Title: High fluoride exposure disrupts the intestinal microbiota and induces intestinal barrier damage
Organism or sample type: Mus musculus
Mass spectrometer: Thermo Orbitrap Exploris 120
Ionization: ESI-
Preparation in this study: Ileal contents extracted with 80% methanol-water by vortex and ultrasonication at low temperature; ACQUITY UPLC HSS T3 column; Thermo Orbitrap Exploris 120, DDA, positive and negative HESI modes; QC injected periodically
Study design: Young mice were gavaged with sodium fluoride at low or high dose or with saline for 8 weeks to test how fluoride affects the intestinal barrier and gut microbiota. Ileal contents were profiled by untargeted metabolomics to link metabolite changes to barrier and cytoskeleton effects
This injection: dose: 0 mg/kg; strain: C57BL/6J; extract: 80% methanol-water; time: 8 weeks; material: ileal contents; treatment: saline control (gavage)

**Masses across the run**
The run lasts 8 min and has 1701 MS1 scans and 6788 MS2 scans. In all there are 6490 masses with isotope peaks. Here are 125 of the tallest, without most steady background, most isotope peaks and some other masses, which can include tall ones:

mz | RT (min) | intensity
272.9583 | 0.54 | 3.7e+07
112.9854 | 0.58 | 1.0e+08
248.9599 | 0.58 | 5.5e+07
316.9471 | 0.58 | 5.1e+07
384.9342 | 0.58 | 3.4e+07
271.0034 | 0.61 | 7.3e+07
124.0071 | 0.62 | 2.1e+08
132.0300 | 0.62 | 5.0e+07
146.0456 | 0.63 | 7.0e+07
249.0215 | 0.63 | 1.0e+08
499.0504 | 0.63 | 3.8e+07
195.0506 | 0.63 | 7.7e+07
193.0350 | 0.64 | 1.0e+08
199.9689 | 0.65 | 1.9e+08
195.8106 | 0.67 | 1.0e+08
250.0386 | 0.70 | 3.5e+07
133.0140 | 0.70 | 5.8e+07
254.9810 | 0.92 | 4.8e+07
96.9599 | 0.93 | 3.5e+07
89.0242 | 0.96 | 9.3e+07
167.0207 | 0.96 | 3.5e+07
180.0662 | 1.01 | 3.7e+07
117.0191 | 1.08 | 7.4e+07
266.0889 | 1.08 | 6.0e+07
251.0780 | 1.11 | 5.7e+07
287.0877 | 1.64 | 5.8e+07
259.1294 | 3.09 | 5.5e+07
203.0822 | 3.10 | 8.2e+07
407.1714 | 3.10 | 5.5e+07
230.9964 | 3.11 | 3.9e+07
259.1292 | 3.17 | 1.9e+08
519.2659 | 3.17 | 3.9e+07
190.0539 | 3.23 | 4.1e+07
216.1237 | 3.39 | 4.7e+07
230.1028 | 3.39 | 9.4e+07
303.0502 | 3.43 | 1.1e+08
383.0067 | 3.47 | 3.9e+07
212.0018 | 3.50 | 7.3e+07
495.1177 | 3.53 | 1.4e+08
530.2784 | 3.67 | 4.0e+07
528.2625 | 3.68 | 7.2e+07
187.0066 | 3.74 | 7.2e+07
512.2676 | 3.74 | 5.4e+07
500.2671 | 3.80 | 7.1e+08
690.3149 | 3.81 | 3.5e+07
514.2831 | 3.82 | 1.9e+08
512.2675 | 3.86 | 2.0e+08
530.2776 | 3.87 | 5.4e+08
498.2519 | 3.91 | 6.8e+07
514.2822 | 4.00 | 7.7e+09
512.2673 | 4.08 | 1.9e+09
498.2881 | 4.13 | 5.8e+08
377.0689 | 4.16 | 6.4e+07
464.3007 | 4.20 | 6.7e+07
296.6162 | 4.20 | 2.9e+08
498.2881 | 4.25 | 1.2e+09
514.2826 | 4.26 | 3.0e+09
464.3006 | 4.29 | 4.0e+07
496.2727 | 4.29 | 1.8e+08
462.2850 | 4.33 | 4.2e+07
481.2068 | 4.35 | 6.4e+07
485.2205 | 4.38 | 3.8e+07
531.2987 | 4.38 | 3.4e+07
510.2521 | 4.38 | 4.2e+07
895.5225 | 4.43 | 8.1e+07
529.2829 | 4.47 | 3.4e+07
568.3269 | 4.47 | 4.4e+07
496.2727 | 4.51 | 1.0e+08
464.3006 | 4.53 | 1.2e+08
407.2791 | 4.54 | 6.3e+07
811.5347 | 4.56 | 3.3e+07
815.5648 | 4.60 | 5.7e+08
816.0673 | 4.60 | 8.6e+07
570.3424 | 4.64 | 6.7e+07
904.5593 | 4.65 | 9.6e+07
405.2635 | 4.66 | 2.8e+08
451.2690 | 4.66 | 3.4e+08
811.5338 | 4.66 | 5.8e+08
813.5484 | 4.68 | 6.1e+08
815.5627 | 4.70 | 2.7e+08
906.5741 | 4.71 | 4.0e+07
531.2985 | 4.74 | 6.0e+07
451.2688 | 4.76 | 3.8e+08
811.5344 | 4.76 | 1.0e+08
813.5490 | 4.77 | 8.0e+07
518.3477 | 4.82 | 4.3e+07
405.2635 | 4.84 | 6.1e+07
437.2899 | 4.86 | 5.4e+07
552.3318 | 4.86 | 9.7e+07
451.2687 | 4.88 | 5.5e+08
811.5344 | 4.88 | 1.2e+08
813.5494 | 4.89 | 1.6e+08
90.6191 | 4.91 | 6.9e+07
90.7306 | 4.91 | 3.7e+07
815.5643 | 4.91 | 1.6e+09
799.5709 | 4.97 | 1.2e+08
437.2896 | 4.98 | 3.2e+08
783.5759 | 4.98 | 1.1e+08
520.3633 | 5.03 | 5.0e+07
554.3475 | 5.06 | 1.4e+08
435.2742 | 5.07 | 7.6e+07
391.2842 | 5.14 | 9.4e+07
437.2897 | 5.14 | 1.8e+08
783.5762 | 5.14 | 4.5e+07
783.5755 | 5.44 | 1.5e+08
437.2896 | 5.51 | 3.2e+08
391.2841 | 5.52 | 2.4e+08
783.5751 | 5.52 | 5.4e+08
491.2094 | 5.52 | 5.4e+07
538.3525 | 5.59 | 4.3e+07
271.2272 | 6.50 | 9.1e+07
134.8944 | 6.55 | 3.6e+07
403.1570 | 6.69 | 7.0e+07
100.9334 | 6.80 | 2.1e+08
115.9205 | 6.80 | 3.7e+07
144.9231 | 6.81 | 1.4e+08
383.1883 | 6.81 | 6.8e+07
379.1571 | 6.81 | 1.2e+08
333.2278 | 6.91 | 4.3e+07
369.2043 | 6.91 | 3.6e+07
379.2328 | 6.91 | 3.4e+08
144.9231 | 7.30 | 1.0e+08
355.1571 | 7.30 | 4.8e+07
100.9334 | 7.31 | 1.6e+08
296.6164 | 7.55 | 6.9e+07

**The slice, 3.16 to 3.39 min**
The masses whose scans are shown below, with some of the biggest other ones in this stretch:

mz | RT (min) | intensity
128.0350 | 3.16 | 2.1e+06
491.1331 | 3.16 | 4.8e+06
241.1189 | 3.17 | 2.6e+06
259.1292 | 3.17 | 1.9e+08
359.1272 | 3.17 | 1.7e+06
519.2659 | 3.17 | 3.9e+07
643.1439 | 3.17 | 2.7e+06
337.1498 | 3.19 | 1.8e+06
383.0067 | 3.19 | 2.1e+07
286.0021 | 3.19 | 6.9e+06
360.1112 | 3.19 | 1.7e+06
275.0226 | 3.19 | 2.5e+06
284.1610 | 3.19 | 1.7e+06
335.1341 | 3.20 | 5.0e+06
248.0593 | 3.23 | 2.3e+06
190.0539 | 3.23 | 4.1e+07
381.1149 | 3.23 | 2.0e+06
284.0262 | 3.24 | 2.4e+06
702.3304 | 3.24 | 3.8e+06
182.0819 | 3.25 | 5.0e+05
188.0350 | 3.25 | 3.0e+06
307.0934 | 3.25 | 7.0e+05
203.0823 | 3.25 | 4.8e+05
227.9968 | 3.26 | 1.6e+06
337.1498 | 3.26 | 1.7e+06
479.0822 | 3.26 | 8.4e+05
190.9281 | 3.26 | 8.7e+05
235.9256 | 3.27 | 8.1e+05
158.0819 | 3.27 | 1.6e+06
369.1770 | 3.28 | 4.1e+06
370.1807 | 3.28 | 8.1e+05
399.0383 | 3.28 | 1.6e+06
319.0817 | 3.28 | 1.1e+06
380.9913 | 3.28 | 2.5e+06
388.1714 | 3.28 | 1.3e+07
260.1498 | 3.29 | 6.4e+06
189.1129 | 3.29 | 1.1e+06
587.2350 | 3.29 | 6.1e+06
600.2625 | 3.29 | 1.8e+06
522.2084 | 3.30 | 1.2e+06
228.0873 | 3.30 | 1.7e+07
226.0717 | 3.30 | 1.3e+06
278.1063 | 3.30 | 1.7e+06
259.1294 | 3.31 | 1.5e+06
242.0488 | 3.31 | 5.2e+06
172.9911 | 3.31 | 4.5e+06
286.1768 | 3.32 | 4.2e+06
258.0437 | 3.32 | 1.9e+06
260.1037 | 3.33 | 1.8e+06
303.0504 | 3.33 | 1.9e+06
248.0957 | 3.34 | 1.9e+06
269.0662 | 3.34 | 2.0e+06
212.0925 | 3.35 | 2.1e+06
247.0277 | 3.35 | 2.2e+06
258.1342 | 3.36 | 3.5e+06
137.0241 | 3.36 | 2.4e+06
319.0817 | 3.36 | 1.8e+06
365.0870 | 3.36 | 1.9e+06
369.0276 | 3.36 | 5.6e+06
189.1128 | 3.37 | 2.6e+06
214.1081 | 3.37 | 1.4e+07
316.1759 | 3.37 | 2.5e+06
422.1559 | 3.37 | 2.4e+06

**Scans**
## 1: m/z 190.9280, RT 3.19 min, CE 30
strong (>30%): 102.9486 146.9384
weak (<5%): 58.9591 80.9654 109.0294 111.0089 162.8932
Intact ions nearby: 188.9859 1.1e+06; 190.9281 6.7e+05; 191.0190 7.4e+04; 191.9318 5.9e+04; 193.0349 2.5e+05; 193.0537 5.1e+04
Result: Likely inorganic or metal-containing ion.

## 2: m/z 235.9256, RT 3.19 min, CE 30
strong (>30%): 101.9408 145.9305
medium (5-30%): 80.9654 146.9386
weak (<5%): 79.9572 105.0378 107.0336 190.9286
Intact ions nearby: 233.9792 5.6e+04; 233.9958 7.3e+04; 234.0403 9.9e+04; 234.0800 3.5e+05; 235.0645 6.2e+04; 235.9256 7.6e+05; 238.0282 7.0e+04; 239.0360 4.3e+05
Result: Likely inorganic or metal-containing ion.

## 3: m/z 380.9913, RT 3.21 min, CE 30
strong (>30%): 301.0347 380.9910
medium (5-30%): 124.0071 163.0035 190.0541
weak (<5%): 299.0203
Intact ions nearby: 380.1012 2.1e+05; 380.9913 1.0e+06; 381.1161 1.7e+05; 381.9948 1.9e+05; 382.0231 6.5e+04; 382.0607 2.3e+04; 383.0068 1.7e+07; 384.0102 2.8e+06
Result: Ion C15H9O10S-, likely [M-H]- of C15H10O10S; structure open.
Peak formulas, by exact mass: 380.9910 = C15H9O10S- (precursor) | 301.0347 = C15H9O7-
Candidates for C15H10O10S [M-H]-, with the chance of each: Quercetin 3-O-sulfate, O=c1c(OS(=O)(=O)O)c(-c2ccc(O)c(O)c2)oc2cc(O)cc(O)c12, p=0.22 | not listed, p=0.78

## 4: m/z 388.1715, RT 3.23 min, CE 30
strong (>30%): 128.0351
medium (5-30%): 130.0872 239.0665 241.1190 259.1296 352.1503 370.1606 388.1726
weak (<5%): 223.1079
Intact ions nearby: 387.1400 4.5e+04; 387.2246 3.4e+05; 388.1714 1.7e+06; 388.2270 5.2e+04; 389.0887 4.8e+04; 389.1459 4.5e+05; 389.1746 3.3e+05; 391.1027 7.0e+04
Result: [M-H]- of C16H27N3O8; a weak lead is CC(C)CC(NC(=O)CCC(N)C(=O)O)C(=O)NC(CCC(=O)O)C(=O)O or something close to it. Class: Carboxylic acids and derivatives.
Peak formulas, by exact mass: 388.1726 = C16H26N3O8- (precursor) | 370.1606 = C16H24N3O7- | 352.1503 = C16H22N3O6- | 259.1296 = C11H19N2O5- | 241.1190 = C11H17N2O4- | 239.0665 = C10H11N2O5- | 130.0872 = C6H12NO2- | 128.0351 = C5H6NO3-

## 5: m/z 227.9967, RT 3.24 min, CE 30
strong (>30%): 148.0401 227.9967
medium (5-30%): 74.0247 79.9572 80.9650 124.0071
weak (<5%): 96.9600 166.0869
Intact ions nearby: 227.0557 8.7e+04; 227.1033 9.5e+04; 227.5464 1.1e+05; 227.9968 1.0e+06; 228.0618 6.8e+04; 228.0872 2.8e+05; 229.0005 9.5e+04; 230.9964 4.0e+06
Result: Ion C8H6NO5S-, likely [M-H]- of C8H7NO5S; structure open.
Peak formulas, by exact mass: 227.9967 = C8H6NO5S- (precursor) | 148.0401 = C8H6NO2- | 96.9600 = HO4S- | 80.9650 = HO3S-
Candidates for C8H7NO5S [M-H]-, with the chance of each: (2-oxo-1,3-dihydroindol-5-yl) hydrogen sulfate, O=C1Cc2cc(OS(=O)(=O)O)ccc2N1, p=0.24 | (5-hydroxy-1H-indol-6-yl) hydrogen sulfate, O=S(=O)(O)Oc1cc2[nH]ccc2cc1O, p=0.06 | 5,6-dihydroxyindole-1-sulfonic acid, O=S(=O)(O)n1ccc2cc(O)c(O)cc21, p=0.05 | not listed, p=0.65

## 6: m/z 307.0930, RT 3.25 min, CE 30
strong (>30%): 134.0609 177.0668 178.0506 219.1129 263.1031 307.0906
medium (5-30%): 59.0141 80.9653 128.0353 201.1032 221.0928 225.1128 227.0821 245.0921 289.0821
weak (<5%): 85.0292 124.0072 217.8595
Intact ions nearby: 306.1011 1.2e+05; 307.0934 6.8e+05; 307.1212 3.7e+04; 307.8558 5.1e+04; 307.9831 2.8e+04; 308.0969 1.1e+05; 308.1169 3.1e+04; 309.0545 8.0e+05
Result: Level 3: related to the [M-H]- ion of 2-(phenylcarbonylamino)pentanedioic acid, O=C(O)CCC(NC(=O)c1ccccc1)C(=O)O, with +C2H3NO (+57.0215 Da). (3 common, 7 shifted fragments) That gives C14H16N2O6 ([M-H]-). The link is tentative.
Peak formulas, by exact mass: 307.0906 = C14H15N2O6- (precursor) | 289.0821 = C14H13N2O5- | 263.1031 = C13H15N2O4- | 245.0921 = C13H13N2O3- | 227.0821 = C13H11N2O2- | 219.1129 = C12H15N2O2- | 178.0506 = C9H8NO3- | 177.0668 = C9H9N2O2- | 128.0353 = C5H6NO3- | 85.0292 = C4H5O2- | 59.0141 = C2H3O2-

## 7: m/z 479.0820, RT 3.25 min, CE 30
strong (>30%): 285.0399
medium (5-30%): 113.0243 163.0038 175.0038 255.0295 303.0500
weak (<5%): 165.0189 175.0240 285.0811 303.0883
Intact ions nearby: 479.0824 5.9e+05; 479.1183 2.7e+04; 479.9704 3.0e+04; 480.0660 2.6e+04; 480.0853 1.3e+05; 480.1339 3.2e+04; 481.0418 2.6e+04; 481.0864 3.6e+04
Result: Ion C21H19O13-, likely [M-H]- of C21H20O13; structure open. Class: Flavonoids.
Peak formulas, by exact mass: 303.0500 = C15H11O7- | 285.0399 = C15H9O6- | 113.0243 = C5H5O3-

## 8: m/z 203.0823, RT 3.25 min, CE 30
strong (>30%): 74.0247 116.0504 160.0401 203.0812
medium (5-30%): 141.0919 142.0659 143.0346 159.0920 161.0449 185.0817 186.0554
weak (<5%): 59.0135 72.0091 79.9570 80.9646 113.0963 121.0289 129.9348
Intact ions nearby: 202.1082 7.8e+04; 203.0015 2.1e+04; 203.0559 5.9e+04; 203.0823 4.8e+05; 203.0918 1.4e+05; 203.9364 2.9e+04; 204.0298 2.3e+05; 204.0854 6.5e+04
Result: Tentative: Tryptophan (C11H12N2O2, [M-H]-), NC(Cc1c[nH]c2ccccc12)C(=O)O, or a close isomer. Belongs to Organoheterocyclic compounds > Indoles and derivatives.
Peak formulas, by exact mass: 186.0554 = C11H8NO2- | 159.0920 = C10H11N2- | 142.0659 = C10H8N- | 116.0504 = C8H6N- | 74.0247 = C2H4NO2- | 72.0091 = C2H2NO2-

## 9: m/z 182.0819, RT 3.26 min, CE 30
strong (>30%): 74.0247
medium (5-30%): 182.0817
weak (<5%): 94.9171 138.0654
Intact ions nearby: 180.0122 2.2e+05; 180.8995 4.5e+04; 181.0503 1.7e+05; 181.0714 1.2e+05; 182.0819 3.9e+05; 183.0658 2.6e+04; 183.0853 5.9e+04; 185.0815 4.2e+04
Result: Ion C9H12NO3-, likely [M-H]- of C9H13NO3; structure open. Class: Carboxylic acids and derivatives.
Peak formulas, by exact mass: 182.0817 = C9H12NO3- (precursor) | 74.0247 = C2H4NO2-

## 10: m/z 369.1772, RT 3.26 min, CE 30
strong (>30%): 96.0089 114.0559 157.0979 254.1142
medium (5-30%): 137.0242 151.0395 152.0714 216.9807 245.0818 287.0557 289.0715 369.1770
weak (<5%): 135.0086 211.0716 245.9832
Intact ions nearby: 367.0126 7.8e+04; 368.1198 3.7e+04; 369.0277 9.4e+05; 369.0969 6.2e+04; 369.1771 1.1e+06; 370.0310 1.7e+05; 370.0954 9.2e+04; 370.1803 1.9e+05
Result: Ion C16H25N4O6-, likely [M-H]- of C16H26N4O6; structure open.
Peak formulas, by exact mass: 369.1770 = C16H25N4O6- (precursor) | 254.1142 = C11H16N3O4- | 245.0818 = C14H13O4- | 157.0979 = C7H13N2O2- | 152.0714 = C8H10NO2- | 151.0395 = C8H7O3- | 137.0242 = C7H5O3- | 114.0559 = C5H8NO2- | 96.0089 = C4H2NO2-
Candidates for C16H26N4O6 [M-H]-, with the chance of each: CC(=O)NC(C(=O)NC(CC(N)=O)C(=O)N1CCCC1C(=O)O)C(C)C (in silico), p=0.15 | not listed, p=0.85

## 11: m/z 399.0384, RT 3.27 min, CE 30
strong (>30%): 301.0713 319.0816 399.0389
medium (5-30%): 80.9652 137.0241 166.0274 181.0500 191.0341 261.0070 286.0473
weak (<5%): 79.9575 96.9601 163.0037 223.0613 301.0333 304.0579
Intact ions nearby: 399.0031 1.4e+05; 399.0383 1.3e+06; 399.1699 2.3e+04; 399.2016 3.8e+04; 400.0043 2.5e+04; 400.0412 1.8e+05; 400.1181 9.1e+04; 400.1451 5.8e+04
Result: Best ion formula, uncertain: C16H15O10S-.
Peak formulas, by exact mass: 399.0389 = C16H15O10S- (precursor) | 319.0816 = C16H15O7- | 301.0713 = C16H13O6- | 261.0070 = C9H9O7S- | 223.0613 = C11H11O5- | 191.0341 = C10H7O4- | 181.0500 = C9H9O4- | 137.0241 = C7H5O3- | 80.9652 = HO3S-

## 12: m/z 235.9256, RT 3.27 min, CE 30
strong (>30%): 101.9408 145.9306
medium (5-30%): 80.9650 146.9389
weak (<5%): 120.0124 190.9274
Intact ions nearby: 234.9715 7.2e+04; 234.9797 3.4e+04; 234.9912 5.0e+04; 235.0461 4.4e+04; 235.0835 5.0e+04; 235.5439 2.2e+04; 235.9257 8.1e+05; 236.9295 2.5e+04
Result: Likely inorganic or metal-containing ion.

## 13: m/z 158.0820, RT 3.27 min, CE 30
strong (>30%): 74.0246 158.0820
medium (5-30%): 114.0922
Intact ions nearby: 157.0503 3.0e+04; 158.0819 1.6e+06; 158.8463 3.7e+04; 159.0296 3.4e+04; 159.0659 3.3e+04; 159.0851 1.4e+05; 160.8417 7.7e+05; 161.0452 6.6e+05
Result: Ion C7H12NO3-, likely [M-H]- of C7H13NO3; structure open. Class: Carboxylic acids and derivatives.
Peak formulas, by exact mass: 158.0820 = C7H12NO3- (precursor) | 114.0922 = C6H12NO- | 74.0246 = C2H4NO2-
Candidates for C7H13NO3 [M-H]-, with the chance of each: Isovalerylglycine, CC(C)CC(=O)NCC(=O)O, p=0.08 | Gly-C5:0, CCCCC(=O)NCC(=O)O, p=0.07 | 2-methylbutyrylglycine, CCC(C)C(=O)NCC(=O)O, p=0.05 | not listed, p=0.80

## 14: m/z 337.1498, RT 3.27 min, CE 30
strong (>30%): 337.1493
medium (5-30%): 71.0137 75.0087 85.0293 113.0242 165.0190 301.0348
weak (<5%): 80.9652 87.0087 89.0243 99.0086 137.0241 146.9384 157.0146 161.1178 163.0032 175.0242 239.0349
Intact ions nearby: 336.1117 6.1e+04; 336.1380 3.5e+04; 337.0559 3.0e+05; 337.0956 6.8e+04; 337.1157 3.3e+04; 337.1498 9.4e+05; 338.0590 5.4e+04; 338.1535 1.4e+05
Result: Ion C14H25O9-, likely [M-H]- of C14H26O9; structure open.
Peak formulas, by exact mass: 337.1493 = C14H25O9- (precursor) | 175.0242 = C6H7O6- | 165.0190 = C8H5O4- | 161.1178 = C8H17O3- | 157.0146 = C6H5O5- | 137.0241 = C7H5O3- | 113.0242 = C5H5O3- | 99.0086 = C4H3O3- | 89.0243 = C3H5O3- | 87.0087 = C3H3O3- | 85.0293 = C4H5O2- | 75.0087 = C2H3O3- | 71.0137 = C3H3O2-

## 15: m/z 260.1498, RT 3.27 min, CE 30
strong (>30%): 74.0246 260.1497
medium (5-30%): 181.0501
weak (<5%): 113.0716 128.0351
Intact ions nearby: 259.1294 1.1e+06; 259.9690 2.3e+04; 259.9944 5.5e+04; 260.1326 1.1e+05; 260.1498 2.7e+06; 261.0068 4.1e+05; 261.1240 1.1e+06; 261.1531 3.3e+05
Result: Ion C12H22NO5-, likely [M-H]- of C12H23NO5; structure open. Class: Carboxylic acids and derivatives.
Peak formulas, by exact mass: 260.1497 = C12H22NO5- (precursor) | 74.0246 = C2H4NO2-

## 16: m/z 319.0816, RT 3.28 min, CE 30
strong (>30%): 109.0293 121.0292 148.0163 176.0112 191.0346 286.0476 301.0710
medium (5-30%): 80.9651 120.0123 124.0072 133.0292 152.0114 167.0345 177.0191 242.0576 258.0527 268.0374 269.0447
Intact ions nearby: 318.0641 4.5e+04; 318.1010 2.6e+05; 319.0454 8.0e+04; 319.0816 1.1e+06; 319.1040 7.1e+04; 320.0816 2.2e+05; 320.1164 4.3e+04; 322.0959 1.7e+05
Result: Appears at about the same time as scan 11, which has this ion among its fragments, so it may be a piece formed before the scan. Going by this scan only: The ion is C16H15O7-.
Peak formulas, by exact mass: 301.0710 = C16H13O6- | 286.0476 = C15H10O6-• | 269.0447 = C15H9O5- | 268.0374 = C15H8O5-• | 258.0527 = C14H10O5-• | 191.0346 = C10H7O4- | 177.0191 = C9H5O4- | 167.0345 = C8H7O4- | 152.0114 = C7H4O4-• | 133.0292 = C8H5O2- | 121.0292 = C7H5O2- | 109.0293 = C6H5O2-

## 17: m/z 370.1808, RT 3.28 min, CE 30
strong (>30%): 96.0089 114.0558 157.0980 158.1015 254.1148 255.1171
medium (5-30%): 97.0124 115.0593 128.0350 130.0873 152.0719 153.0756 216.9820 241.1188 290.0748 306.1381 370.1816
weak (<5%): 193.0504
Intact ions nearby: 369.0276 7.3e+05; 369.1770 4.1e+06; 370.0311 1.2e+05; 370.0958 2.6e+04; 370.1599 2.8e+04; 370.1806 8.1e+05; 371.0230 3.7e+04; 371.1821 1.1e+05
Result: Ion C16H25N4O6-, likely [M-H]- of C16H26N4O6; structure open. The selected precursor is its M+1 isotope peak.

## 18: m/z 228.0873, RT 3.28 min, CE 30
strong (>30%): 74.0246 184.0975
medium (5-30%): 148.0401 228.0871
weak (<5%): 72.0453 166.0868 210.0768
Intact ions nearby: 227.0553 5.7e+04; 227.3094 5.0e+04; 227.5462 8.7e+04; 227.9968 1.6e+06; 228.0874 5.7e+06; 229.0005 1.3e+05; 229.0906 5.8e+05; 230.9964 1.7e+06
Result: The ion is C10H14NO5-. Class: Carboxylic acids and derivatives.
Peak formulas, by exact mass: 228.0871 = C10H14NO5- (precursor) | 184.0975 = C9H14NO3- | 148.0401 = C8H6NO2- | 74.0246 = C2H4NO2- | 72.0453 = C3H6NO-

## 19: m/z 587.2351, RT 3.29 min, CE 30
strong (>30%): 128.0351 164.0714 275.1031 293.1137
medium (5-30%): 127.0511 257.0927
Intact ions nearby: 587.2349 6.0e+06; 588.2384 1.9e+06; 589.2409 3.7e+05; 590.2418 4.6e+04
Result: The ion is C28H35N4O10-. Class: Carboxylic acids and derivatives.
Peak formulas, by exact mass: 293.1137 = C14H17N2O5- | 275.1031 = C14H15N2O4- | 257.0927 = C14H13N2O3- | 164.0714 = C9H10NO2- | 128.0351 = C5H6NO3- | 127.0511 = C5H7N2O2-

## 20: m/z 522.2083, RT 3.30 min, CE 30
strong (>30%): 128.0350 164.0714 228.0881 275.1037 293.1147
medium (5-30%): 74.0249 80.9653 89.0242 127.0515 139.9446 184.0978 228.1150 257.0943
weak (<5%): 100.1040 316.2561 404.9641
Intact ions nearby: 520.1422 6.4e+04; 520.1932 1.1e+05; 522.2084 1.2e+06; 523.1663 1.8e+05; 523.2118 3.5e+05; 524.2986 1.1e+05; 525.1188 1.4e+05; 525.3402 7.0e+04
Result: No annotation.

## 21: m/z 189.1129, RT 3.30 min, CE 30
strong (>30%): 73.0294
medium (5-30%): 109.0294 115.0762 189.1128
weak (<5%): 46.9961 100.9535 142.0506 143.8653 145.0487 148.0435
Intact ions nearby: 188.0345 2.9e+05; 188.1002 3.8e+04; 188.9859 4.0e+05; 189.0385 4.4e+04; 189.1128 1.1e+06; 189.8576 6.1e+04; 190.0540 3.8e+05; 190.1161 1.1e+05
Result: The ion is C9H17O4-.
Peak formulas, by exact mass: 189.1128 = C9H17O4- (precursor) | 115.0762 = C6H11O2- | 109.0294 = C6H5O2- | 73.0294 = C3H5O2-

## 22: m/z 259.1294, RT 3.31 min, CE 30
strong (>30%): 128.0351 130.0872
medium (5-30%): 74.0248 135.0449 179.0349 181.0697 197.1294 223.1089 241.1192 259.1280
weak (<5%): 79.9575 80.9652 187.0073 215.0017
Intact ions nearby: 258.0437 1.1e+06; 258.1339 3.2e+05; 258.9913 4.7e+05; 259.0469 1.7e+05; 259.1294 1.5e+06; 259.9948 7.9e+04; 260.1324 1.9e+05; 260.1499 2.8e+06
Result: The ion is C11H19N2O5-. Class: Carboxylic acids and derivatives.
Peak formulas, by exact mass: 259.1280 = C11H19N2O5- (precursor) | 241.1192 = C11H17N2O4- | 223.1089 = C11H15N2O3- | 197.1294 = C10H17N2O2- | 135.0449 = C8H7O2- | 130.0872 = C6H12NO2- | 128.0351 = C5H6NO3- | 74.0248 = C2H4NO2-

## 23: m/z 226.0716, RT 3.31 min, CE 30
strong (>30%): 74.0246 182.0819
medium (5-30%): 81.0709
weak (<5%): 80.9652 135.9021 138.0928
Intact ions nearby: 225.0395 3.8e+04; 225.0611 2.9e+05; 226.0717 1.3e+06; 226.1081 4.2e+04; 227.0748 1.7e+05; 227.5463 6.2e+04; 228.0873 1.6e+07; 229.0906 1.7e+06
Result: The ion is C10H12NO5-. Class: Carboxylic acids and derivatives.
Peak formulas, by exact mass: 182.0819 = C9H12NO3- | 81.0709 = C6H9- | 74.0246 = C2H4NO2-

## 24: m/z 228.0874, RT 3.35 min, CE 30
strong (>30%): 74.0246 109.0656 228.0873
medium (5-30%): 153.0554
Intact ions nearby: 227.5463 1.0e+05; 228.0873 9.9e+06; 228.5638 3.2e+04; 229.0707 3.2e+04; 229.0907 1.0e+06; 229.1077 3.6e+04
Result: The ion is C10H14NO5-. Class: Carboxylic acids and derivatives.
Peak formulas, by exact mass: 228.0873 = C10H14NO5- (precursor) | 153.0554 = C8H9O3- | 109.0656 = C7H9O- | 74.0246 = C2H4NO2-

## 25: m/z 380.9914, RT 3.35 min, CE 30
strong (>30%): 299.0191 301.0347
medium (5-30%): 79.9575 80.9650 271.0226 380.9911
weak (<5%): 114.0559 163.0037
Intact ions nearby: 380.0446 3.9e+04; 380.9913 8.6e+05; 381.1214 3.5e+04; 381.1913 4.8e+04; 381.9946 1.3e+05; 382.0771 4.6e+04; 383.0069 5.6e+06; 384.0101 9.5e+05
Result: Ion C15H9O10S-, likely [M-H]- of C15H10O10S; structure open. Class: Flavonoids.
Peak formulas, by exact mass: 380.9911 = C15H9O10S- (precursor) | 301.0347 = C15H9O7- | 80.9650 = HO3S-
Candidates for C15H10O10S [M-H]-, with the chance of each: Quercetin 3-O-sulfate, O=c1c(OS(=O)(=O)O)c(-c2ccc(O)c(O)c2)oc2cc(O)cc(O)c12, p=0.24 | O=c1c(OS(=O)(=O)O)c(-c2cc(O)c(O)c(O)c2)oc2cc(O)ccc12 (in silico), p=0.04 | not listed, p=0.72

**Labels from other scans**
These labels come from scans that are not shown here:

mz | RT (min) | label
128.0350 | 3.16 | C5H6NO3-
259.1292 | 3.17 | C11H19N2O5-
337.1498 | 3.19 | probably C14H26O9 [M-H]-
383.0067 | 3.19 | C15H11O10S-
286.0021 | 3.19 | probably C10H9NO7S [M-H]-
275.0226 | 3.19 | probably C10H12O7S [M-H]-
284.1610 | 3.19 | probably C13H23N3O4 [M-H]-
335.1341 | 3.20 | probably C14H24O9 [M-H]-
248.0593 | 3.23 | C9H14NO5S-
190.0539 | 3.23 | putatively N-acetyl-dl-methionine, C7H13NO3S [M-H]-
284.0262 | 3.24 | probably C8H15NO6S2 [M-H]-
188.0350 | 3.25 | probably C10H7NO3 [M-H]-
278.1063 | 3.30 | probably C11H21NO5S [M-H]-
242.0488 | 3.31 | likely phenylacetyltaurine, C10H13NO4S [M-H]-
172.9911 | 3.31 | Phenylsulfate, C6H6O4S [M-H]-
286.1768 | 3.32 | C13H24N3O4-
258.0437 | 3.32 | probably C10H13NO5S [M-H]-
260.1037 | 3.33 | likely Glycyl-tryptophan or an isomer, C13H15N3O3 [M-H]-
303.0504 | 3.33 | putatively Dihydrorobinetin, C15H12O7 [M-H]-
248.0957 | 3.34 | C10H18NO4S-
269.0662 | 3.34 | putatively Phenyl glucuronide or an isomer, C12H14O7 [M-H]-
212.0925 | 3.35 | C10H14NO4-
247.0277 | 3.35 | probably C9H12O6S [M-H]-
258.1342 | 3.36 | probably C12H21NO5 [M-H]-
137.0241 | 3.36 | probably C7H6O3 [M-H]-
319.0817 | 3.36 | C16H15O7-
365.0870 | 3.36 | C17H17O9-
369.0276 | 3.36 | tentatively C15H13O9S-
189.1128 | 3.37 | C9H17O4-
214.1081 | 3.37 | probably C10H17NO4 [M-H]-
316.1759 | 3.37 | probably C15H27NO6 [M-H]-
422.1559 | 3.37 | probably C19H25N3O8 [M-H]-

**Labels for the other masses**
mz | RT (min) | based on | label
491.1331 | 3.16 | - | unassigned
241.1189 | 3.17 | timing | probably [M-H-H2O]- of the molecule that gives 259.1292 (C11H20N2O5)
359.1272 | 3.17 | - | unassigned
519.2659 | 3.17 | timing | probably [2M-H]- of the molecule that gives 259.1292 (C11H20N2O5)
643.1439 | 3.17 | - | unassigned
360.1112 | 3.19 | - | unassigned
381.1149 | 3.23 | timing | probably [2M-H]- of the molecule that gives 190.0539 (putatively N-acetyl-dl-methionine)
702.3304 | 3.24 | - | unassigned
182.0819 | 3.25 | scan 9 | probably C9H13NO3 [M-H]-
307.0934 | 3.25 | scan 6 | probably C14H16N2O6 [M-H]-
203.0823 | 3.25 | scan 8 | tentatively Tryptophan or an isomer, C11H12N2O2 [M-H]-
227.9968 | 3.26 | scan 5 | probably C8H7NO5S [M-H]-
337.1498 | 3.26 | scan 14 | probably C14H26O9 [M-H]-
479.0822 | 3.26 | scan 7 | probably C21H20O13 [M-H]-
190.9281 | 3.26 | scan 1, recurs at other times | probably an inorganic or metal-containing ion (perhaps background, or a peak's tail)
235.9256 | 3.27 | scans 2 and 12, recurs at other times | probably an inorganic or metal-containing ion (perhaps background, or a peak's tail)
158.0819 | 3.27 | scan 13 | probably C7H13NO3 [M-H]-
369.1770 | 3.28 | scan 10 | probably C16H26N4O6 [M-H]-
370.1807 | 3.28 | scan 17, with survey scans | probably an isotope peak of 369.1770
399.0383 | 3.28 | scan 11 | tentatively C16H15O10S-
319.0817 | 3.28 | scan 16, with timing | C16H15O7-, probably an in-source fragment of the molecule that gives 399.0383 (tentatively C16H15O10S-)
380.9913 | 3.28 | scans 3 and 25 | probably C15H10O10S [M-H]-
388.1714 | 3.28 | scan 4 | tentatively CC(C)CC(NC(=O)CCC(N)C(=O)O)C(=O)NC(CCC(=O)O)C(=O)O or an isomer, C16H27N3O8 [M-H]-
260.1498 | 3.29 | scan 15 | probably C12H23NO5 [M-H]-
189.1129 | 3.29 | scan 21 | C9H17O4-
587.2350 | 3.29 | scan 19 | C28H35N4O10-
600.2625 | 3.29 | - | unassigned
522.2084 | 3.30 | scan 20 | unassigned
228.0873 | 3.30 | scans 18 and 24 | C10H14NO5-
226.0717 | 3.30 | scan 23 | C10H12NO5-
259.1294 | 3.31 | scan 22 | C11H19N2O5-

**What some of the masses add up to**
- At 3.17 min, 3 masses probably come from one molecule, C11H20N2O5: 259.1292 [M-H]-, 241.1189 [M-H-H2O]- and 519.2659 [2M-H]-.
- At 3.23 min, 2 masses probably come from one molecule, putatively N-acetyl-dl-methionine (C7H13NO3S): 190.0539 [M-H]- and 381.1149 [2M-H]-.